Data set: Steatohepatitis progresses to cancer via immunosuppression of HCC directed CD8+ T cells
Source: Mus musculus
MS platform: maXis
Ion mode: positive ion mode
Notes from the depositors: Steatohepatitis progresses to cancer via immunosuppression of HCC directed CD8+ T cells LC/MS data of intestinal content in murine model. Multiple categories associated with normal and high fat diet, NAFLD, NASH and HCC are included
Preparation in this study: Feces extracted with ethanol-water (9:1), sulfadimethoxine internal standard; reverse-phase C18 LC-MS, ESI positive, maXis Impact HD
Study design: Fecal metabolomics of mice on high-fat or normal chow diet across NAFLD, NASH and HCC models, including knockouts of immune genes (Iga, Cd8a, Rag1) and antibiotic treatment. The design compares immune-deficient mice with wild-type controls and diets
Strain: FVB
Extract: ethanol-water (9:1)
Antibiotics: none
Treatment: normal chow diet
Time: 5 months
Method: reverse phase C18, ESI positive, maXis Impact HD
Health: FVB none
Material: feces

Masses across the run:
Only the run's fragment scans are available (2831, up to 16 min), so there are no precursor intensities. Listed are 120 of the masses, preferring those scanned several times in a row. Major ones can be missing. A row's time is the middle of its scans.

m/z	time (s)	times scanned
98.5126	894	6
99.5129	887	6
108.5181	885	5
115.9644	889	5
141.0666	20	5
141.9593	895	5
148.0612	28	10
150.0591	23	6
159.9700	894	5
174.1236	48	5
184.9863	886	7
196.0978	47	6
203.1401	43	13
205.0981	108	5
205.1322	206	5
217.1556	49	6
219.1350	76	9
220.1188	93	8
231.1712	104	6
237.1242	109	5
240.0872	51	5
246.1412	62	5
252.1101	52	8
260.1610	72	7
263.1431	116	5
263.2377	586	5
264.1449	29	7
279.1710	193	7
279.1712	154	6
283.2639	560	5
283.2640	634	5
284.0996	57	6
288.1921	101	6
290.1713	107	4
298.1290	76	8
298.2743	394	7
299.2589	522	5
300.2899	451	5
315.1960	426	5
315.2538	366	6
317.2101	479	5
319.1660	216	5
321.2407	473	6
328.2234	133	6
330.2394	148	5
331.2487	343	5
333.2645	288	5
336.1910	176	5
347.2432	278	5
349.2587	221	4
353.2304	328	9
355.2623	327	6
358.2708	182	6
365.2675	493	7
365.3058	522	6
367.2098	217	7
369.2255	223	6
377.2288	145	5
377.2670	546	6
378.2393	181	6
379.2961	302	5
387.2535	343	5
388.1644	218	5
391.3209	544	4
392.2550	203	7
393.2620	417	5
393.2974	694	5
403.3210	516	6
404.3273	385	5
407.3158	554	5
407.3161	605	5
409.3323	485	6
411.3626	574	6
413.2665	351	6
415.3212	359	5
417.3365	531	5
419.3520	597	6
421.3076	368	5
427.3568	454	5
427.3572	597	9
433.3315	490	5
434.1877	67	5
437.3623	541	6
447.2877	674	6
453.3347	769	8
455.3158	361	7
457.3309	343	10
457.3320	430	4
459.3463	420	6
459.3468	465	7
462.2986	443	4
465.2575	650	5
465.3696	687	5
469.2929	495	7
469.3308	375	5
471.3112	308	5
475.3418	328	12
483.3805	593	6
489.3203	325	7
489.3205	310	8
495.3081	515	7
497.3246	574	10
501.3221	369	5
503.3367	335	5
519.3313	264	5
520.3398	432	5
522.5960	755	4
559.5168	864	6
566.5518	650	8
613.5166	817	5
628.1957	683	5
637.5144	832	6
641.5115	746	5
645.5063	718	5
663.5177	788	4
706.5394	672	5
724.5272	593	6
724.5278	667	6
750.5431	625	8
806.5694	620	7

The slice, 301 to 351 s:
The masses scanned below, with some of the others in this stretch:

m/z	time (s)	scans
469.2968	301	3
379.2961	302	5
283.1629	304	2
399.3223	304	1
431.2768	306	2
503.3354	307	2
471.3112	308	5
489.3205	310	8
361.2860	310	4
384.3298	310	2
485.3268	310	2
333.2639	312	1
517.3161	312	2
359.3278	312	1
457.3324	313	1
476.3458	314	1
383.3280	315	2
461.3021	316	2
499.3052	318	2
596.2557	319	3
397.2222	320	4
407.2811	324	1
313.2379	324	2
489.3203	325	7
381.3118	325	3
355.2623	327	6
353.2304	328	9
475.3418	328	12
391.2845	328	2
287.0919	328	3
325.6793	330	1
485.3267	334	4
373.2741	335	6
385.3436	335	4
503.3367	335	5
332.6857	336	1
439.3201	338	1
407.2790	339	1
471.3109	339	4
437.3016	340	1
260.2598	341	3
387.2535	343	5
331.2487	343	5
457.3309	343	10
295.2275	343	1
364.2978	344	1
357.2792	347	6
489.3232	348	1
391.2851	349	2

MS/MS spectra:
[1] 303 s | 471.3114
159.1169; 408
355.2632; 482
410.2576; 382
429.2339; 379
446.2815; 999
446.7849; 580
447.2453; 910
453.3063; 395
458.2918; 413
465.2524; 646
Tentative composition C29H43O5+. Much of the strong signal is not assigned to this ion.

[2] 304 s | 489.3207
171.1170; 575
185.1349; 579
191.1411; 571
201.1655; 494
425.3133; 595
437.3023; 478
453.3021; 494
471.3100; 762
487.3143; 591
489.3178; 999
Mass differences fit H2O to 471.3100, 2 H2O to 453.3021. Low-mass fragments fit 171.1170 C13H15+.

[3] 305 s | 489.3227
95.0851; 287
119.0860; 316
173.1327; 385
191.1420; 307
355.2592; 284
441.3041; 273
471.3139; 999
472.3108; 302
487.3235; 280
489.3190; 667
Mass differences fit H2O to 471.3139. Low-mass fragments fit 173.1327 C13H17+, 119.0860 C9H11+, 95.0851 C7H11+.

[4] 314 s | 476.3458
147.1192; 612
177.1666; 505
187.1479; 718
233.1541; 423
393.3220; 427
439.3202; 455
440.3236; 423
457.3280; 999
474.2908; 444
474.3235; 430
Tentative composition C29H47O5+. What was isolated is the M+1 isotope of that ion.

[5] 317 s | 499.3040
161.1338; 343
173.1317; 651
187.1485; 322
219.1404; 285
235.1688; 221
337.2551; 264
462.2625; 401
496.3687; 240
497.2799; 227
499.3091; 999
Low-mass fragments fit 161.1338 C12H17+.

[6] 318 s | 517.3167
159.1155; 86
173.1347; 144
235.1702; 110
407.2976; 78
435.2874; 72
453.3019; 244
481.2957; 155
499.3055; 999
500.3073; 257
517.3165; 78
C30H45O7+; most likely C30H44O7 as [M+H]+. No structure assigned. (p = 0.97).
Peaks: 235.1702: C15H23O2+ | 407.2976: C28H39O2+ | 453.3019: C29H41O4+ loss of CH2O2 + H2O | 481.2957: C30H41O5+ loss of 2 H2O | 499.3055: C30H43O6+ loss of H2O | 517.3165: C30H45O7+ precursor

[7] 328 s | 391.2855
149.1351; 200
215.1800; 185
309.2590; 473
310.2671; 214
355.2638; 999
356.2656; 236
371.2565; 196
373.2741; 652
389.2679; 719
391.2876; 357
Composition C24H39O4+; not identified further. (p = 1.00). Likely class: Steroids and steroid derivatives.
Peaks: 215.1800: C16H23+ | 309.2590: C23H33+ | 310.2671: C23H34+• | 355.2638: C24H35O2+ loss of 2 H2O | 373.2741: C24H37O3+ loss of H2O | 391.2876: C24H39O4+ precursor

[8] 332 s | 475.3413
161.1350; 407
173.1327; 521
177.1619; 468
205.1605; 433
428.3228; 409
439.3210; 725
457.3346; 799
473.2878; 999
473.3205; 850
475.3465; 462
Tentative composition C29H47O5+.

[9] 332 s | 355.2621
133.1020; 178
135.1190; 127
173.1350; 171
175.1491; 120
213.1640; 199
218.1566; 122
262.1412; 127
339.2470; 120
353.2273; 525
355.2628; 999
Tentative composition C24H35O2+. This scan alone may not settle the call.

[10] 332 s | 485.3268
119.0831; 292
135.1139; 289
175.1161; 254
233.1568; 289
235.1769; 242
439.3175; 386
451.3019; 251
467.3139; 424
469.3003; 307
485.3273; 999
Composition C30H45O5+; not identified further. This scan alone may not settle the call. Much of the strong signal is not assigned to this ion.

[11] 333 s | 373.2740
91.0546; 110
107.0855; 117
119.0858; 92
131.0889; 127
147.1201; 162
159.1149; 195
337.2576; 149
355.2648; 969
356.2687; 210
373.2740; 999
Composition C24H37O3+; not identified further. (p = 1.00). Likely class: Steroids and steroid derivatives.
Peaks: 91.0546: C7H7+ | 107.0855: C8H11+ | 119.0858: C9H11+ | 355.2648: C24H35O2+ loss of H2O | 373.2740: C24H37O3+ precursor

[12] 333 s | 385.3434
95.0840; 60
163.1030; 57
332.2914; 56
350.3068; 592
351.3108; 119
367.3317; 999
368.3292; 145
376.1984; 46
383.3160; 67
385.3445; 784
Composition C22H45N2O3+; not identified further. (p = 0.94).
Peaks: 350.3068: C22H40NO2+ loss of H2O + NH3 | 367.3317: C22H43N2O2+ loss of H2O | 385.3445: C22H45N2O3+ precursor

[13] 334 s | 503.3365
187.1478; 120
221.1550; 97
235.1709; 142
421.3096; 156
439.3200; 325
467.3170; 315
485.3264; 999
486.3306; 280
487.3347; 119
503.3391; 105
Composition C30H47O6+; not identified further. This scan alone may not settle the call. (p = 0.93).
Peaks: 221.1550: C14H21O2+ | 235.1709: C15H23O2+ | 467.3170: C30H43O4+ loss of 2 H2O | 485.3264: C30H45O5+ loss of H2O | 503.3391: C30H47O6+ precursor

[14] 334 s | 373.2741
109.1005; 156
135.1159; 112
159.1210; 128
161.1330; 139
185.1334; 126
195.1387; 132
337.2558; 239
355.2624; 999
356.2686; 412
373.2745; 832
Composition C24H37O3+; not identified further.

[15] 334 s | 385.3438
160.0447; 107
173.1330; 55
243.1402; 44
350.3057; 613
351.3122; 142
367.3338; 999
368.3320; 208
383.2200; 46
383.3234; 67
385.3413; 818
Mass differences fit H2O to 367.3338. Candidate ion formulas, none certain: C22H45N2O3+, score 0.91. If right, neutral C22H44N2O3, [M+H]+. If C22H45N2O3+: fragment formulas: 367.3338 C22H43N2O2+, 350.3057 C22H40NO2+, 173.1330 C13H17+.

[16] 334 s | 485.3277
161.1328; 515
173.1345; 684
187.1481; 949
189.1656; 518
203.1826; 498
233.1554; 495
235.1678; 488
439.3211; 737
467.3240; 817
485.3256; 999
Composition C30H45O5+; not identified further.

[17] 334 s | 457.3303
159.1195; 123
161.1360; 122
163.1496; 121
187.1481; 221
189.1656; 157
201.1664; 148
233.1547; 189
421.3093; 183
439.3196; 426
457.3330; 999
Composition C29H45O4+; not identified further. This scan alone may not settle the call.

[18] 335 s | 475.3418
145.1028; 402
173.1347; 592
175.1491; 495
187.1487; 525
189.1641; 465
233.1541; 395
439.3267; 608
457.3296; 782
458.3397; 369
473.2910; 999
Tentative composition C29H47O5+.

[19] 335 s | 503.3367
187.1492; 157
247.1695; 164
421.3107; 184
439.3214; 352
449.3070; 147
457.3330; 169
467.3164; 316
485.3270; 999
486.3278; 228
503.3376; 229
Composition C30H47O6+; not identified further. (p = 1.00). Likely class: Prenol lipids.
Peaks: 187.1492: C14H19+ | 247.1695: C16H23O2+ | 421.3107: C29H41O2+ | 439.3214: C29H43O3+ loss of CH2O2 + H2O | 449.3070: C30H41O3+ loss of 3 H2O | 457.3330: C29H45O4+ loss of CH2O2 | 467.3164: C30H43O4+ loss of 2 H2O | 485.3270: C30H45O5+ loss of H2O | 503.3376: C30H47O6+ precursor

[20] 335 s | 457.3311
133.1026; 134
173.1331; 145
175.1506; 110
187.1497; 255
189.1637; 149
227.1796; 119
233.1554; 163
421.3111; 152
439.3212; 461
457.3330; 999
Composition C29H45O4+; not identified further. (p = 1.00).
Peaks: 133.1026: C10H13+ | 173.1331: C13H17+ | 187.1497: C14H19+ | 189.1637: C14H21+ | 227.1796: C17H23+ | 233.1554: C15H21O2+ | 421.3111: C29H41O2+ loss of 2 H2O | 439.3212: C29H43O3+ loss of H2O | 457.3330: C29H45O4+ precursor

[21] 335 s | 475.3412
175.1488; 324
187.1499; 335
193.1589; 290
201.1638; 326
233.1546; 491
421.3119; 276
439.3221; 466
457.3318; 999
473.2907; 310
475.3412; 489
C29H47O5+; most likely C29H46O5 as [M+H]+. No structure assigned. (p = 0.95).
Peaks: 175.1488: C13H19+ | 187.1499: C14H19+ | 193.1589: C13H21O+ | 201.1638: C15H21+ | 233.1546: C15H21O2+ | 421.3119: C29H41O2+ loss of 3 H2O | 439.3221: C29H43O3+ loss of 2 H2O | 457.3318: C29H45O4+ loss of H2O | 475.3412: C29H47O5+ precursor

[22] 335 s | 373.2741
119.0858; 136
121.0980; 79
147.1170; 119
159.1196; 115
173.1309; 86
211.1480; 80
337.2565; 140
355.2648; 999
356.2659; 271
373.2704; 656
Mass differences fit H2O to 355.2648. Candidate ion formulas, none certain: C24H37O3+, score 0.95. If C24H37O3+: assigned ions: 355.2648 C24H35O2+, 211.1480 C16H19+, 147.1170 C11H15+, 119.0858 C9H11+.

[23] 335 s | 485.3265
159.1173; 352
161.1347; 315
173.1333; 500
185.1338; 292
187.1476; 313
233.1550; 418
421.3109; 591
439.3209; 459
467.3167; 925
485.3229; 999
Mass differences fit H2O to 467.3167, CH2O2 to 439.3209, CH2O2 + H2O to 421.3109. Low-mass fragments fit 173.1333 C13H17+, 159.1173 C12H15+. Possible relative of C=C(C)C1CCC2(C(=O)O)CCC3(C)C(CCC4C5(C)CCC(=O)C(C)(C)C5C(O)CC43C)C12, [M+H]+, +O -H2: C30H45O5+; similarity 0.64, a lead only.

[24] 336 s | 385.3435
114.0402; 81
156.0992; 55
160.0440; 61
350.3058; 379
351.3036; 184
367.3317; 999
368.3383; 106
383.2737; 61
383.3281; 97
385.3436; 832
Tentative composition C22H45N2O3+. (p = 0.82).
Peaks: 350.3058: C22H40NO2+ loss of H2O + NH3 | 351.3036: C21H39N2O2+ | 367.3317: C22H43N2O2+ loss of H2O | 385.3436: C22H45N2O3+ precursor

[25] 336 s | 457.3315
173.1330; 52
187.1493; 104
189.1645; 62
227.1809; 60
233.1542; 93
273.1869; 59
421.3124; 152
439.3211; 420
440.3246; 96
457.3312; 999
Composition C29H45O4+; not identified further. (p = 1.00).
Peaks: 173.1330: C13H17+ | 187.1493: C14H19+ | 189.1645: C14H21+ | 227.1809: C17H23+ | 233.1542: C15H21O2+ | 273.1869: C18H25O2+ | 421.3124: C29H41O2+ loss of 2 H2O | 439.3211: C29H43O3+ loss of H2O

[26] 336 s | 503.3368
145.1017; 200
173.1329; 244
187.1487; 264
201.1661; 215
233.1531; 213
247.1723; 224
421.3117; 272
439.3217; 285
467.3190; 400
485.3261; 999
C30H47O6+; most likely C30H46O6 as [M+H]+. No structure assigned. (p = 0.89). Likely class: Prenol lipids.
Peaks: 145.1017: C11H13+ | 173.1329: C13H17+ | 187.1487: C14H19+ | 421.3117: C29H41O2+ | 439.3217: C29H43O3+ loss of CH2O2 + H2O | 467.3190: C30H43O4+ loss of 2 H2O | 485.3261: C30H45O5+ loss of H2O

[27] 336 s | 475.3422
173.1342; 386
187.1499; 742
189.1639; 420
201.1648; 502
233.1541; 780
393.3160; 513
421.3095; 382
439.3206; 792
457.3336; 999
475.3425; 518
Composition C29H47O5+; not identified further. (p = 1.00).
Peaks: 173.1342: C13H17+ | 187.1499: C14H19+ | 189.1639: C14H21+ | 201.1648: C15H21+ | 233.1541: C15H21O2+ | 393.3160: C28H41O+ | 439.3206: C29H43O3+ loss of 2 H2O | 457.3336: C29H45O4+ loss of H2O | 475.3425: C29H47O5+ precursor

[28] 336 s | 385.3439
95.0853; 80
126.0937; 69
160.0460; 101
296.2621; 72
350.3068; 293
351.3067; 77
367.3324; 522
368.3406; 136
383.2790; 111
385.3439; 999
Tentative composition C22H45N2O3+. (p = 0.83).
Peaks: 95.0853: C7H11+ | 350.3068: C22H40NO2+ loss of H2O + NH3 | 367.3324: C22H43N2O2+ loss of H2O | 385.3439: C22H45N2O3+ precursor

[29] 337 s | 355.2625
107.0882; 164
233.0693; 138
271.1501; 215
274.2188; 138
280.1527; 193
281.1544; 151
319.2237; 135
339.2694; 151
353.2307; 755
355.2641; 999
Tentative composition C24H35O2+. This scan alone may not settle the call. Much of the strong signal is not assigned to this ion.

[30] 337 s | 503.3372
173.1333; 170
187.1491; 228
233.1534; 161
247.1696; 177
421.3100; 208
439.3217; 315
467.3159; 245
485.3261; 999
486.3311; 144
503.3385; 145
C30H47O6+; most likely C30H46O6 as [M+H]+. No structure assigned. (p = 0.89). Likely class: Prenol lipids.
Peaks: 173.1333: C13H17+ | 187.1491: C14H19+ | 233.1534: C15H21O2+ | 247.1696: C16H23O2+ | 421.3100: C29H41O2+ | 439.3217: C29H43O3+ loss of CH2O2 + H2O | 467.3159: C30H43O4+ loss of 2 H2O | 485.3261: C30H45O5+ loss of H2O | 503.3385: C30H47O6+ precursor

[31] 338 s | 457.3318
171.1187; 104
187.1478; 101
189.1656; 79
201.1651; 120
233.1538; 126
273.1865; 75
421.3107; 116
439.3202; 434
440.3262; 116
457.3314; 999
C29H45O4+; most likely C29H44O4 as [M+H]+. No structure assigned. (p = 0.79).
Possible structures for C29H44O4 [M+H]+ (probability): 30-Norhederagenin, C=C1CCC2(C(=O)O)CCC3(C)C(=CCC4C5(C)CCC(O)C(C)(CO)C5CCC43C)C2C1, p=22% | not listed, p=78%
Peaks: 171.1187: C13H15+ | 189.1656: C14H21+ | 201.1651: C15H21+ | 233.1538: C15H21O2+ | 273.1865: C18H25O2+ | 421.3107: C29H41O2+ loss of 2 H2O | 457.3314: C29H45O4+ precursor

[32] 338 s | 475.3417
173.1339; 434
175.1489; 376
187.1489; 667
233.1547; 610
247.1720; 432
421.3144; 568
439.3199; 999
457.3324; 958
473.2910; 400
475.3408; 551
Mass differences fit H2O to 457.3324. Low-mass fragments fit 173.1339 C13H17+.

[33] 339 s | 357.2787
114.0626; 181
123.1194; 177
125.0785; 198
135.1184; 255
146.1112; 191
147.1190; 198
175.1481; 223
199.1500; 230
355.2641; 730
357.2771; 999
Low-mass fragments fit 135.1184 C10H15+.

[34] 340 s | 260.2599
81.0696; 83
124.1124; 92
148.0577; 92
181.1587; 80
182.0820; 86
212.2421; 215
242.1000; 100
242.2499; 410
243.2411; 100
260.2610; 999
Tentative composition C15H34NO2+. This scan alone may not settle the call.

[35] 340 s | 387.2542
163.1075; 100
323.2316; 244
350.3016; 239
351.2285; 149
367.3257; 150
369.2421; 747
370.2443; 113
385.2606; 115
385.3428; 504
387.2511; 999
Unassigned.

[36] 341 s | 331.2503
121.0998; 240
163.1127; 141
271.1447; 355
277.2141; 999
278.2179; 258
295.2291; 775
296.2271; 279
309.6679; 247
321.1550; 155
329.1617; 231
Tentative composition C18H35O5+. This scan alone may not settle the call.

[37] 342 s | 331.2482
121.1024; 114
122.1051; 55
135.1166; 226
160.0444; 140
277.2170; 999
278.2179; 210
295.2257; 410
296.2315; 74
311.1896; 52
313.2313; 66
C18H35O5+; most likely C18H34O5 as [M+H]+. No structure assigned. (p = 0.83). Likely class: Fatty Acyls.
Peaks: 121.1024: C9H13+ | 135.1166: C10H15+ | 277.2170: C18H29O2+ loss of 3 H2O

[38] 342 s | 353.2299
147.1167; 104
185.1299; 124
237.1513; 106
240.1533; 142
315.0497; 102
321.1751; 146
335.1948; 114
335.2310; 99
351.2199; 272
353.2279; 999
Low-mass fragments fit 147.1167 C11H15+.

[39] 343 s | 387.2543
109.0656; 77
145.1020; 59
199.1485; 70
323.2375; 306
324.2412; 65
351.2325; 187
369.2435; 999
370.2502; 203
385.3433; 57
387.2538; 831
Composition C24H35O4+; not identified further. (p = 1.00). Likely class: Steroids and steroid derivatives.
Peaks: 109.0656: C7H9O+ | 145.1020: C11H13+ | 199.1485: C15H19+ | 323.2375: C23H31O+ loss of CH2O2 + H2O | 351.2325: C24H31O2+ loss of 2 H2O | 369.2435: C24H33O3+ loss of H2O | 370.2502: C24H34O3+• | 387.2538: C24H35O4+ precursor

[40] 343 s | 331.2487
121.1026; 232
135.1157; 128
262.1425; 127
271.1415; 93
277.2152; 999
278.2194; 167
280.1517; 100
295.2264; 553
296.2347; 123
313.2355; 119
Tentative composition C18H35O5+.

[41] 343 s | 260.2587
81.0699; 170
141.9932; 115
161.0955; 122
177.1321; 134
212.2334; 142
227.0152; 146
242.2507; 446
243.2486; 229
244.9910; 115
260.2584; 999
Tentative composition C15H34NO2+. This scan alone may not settle the call.

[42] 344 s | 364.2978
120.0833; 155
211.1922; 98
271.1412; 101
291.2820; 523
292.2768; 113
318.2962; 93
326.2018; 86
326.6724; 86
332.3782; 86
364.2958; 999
No confident match or formula.

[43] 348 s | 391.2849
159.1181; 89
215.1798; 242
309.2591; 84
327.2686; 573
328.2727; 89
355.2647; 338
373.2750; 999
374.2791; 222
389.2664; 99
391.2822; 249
Formula C24H38O4, ion [M+H]+. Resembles 12-Ketolithocholic acid (OC1CCC2(C)C(CCC3C2CC(=O)C2(C)C(C(C)CCC(=O)O)CCC32)C1) but not peak for peak; possibly an isomer. Class: Lipids and lipid-like molecules / Steroids and steroid derivatives.
Peaks: 159.1181: C12H15+ | 215.1798: C16H23+ | 309.2591: C23H33+ | 327.2686: C23H35O+ loss of CH2O2 + H2O | 355.2647: C24H35O2+ loss of 2 H2O | 373.2750: C24H37O3+ loss of H2O | 391.2822: C24H39O4+ precursor

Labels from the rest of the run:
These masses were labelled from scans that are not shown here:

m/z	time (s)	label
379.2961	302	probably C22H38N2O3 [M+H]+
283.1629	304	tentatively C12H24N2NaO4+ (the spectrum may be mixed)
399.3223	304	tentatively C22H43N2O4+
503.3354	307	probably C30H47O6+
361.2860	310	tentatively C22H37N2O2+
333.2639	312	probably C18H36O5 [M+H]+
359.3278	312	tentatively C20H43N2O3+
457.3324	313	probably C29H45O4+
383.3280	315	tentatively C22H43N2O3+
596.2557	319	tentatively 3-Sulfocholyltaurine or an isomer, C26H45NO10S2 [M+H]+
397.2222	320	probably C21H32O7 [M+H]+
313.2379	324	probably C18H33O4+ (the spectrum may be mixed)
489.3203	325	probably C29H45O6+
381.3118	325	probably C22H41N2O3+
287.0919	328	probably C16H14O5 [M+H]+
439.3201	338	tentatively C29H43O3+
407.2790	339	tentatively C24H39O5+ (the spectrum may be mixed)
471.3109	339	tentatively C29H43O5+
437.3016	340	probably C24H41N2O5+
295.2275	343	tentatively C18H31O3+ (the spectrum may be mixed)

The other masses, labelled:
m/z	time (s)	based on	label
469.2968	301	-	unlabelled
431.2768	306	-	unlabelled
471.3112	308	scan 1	tentatively C29H43O5+ (the spectrum may be mixed)
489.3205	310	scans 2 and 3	unlabelled
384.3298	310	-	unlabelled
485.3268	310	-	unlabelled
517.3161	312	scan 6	probably C30H44O7 [M+H]+
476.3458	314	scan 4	perhaps an isotope peak of C29H47O5+
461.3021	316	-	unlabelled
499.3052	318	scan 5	unlabelled
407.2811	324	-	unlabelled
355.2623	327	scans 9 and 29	tentatively C24H35O2+
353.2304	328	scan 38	unlabelled
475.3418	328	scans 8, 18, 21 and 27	probably C29H46O5 [M+H]+
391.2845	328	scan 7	C24H39O4+
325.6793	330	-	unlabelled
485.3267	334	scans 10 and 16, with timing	probably [M+H-H2O]+ of the molecule that gives 503.3367 (C30H46O6)
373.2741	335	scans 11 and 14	C24H37O3+
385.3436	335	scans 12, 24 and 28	C22H45N2O3+
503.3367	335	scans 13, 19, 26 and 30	probably C30H46O6 [M+H]+
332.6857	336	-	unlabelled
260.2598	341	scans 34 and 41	tentatively C15H34NO2+
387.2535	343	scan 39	C24H35O4+
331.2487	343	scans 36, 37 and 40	probably C18H34O5 [M+H]+
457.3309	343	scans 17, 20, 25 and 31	probably C29H44O4 [M+H]+
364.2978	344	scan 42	unlabelled
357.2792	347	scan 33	unlabelled
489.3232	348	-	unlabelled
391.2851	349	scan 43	tentatively 12-Ketolithocholic acid or an isomer, C24H38O4 [M+H]+

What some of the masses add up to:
- At 335 s, 2 masses probably come from one molecule, C30H46O6: 503.3367 [M+H]+ and 485.3267 [M+H-H2O]+.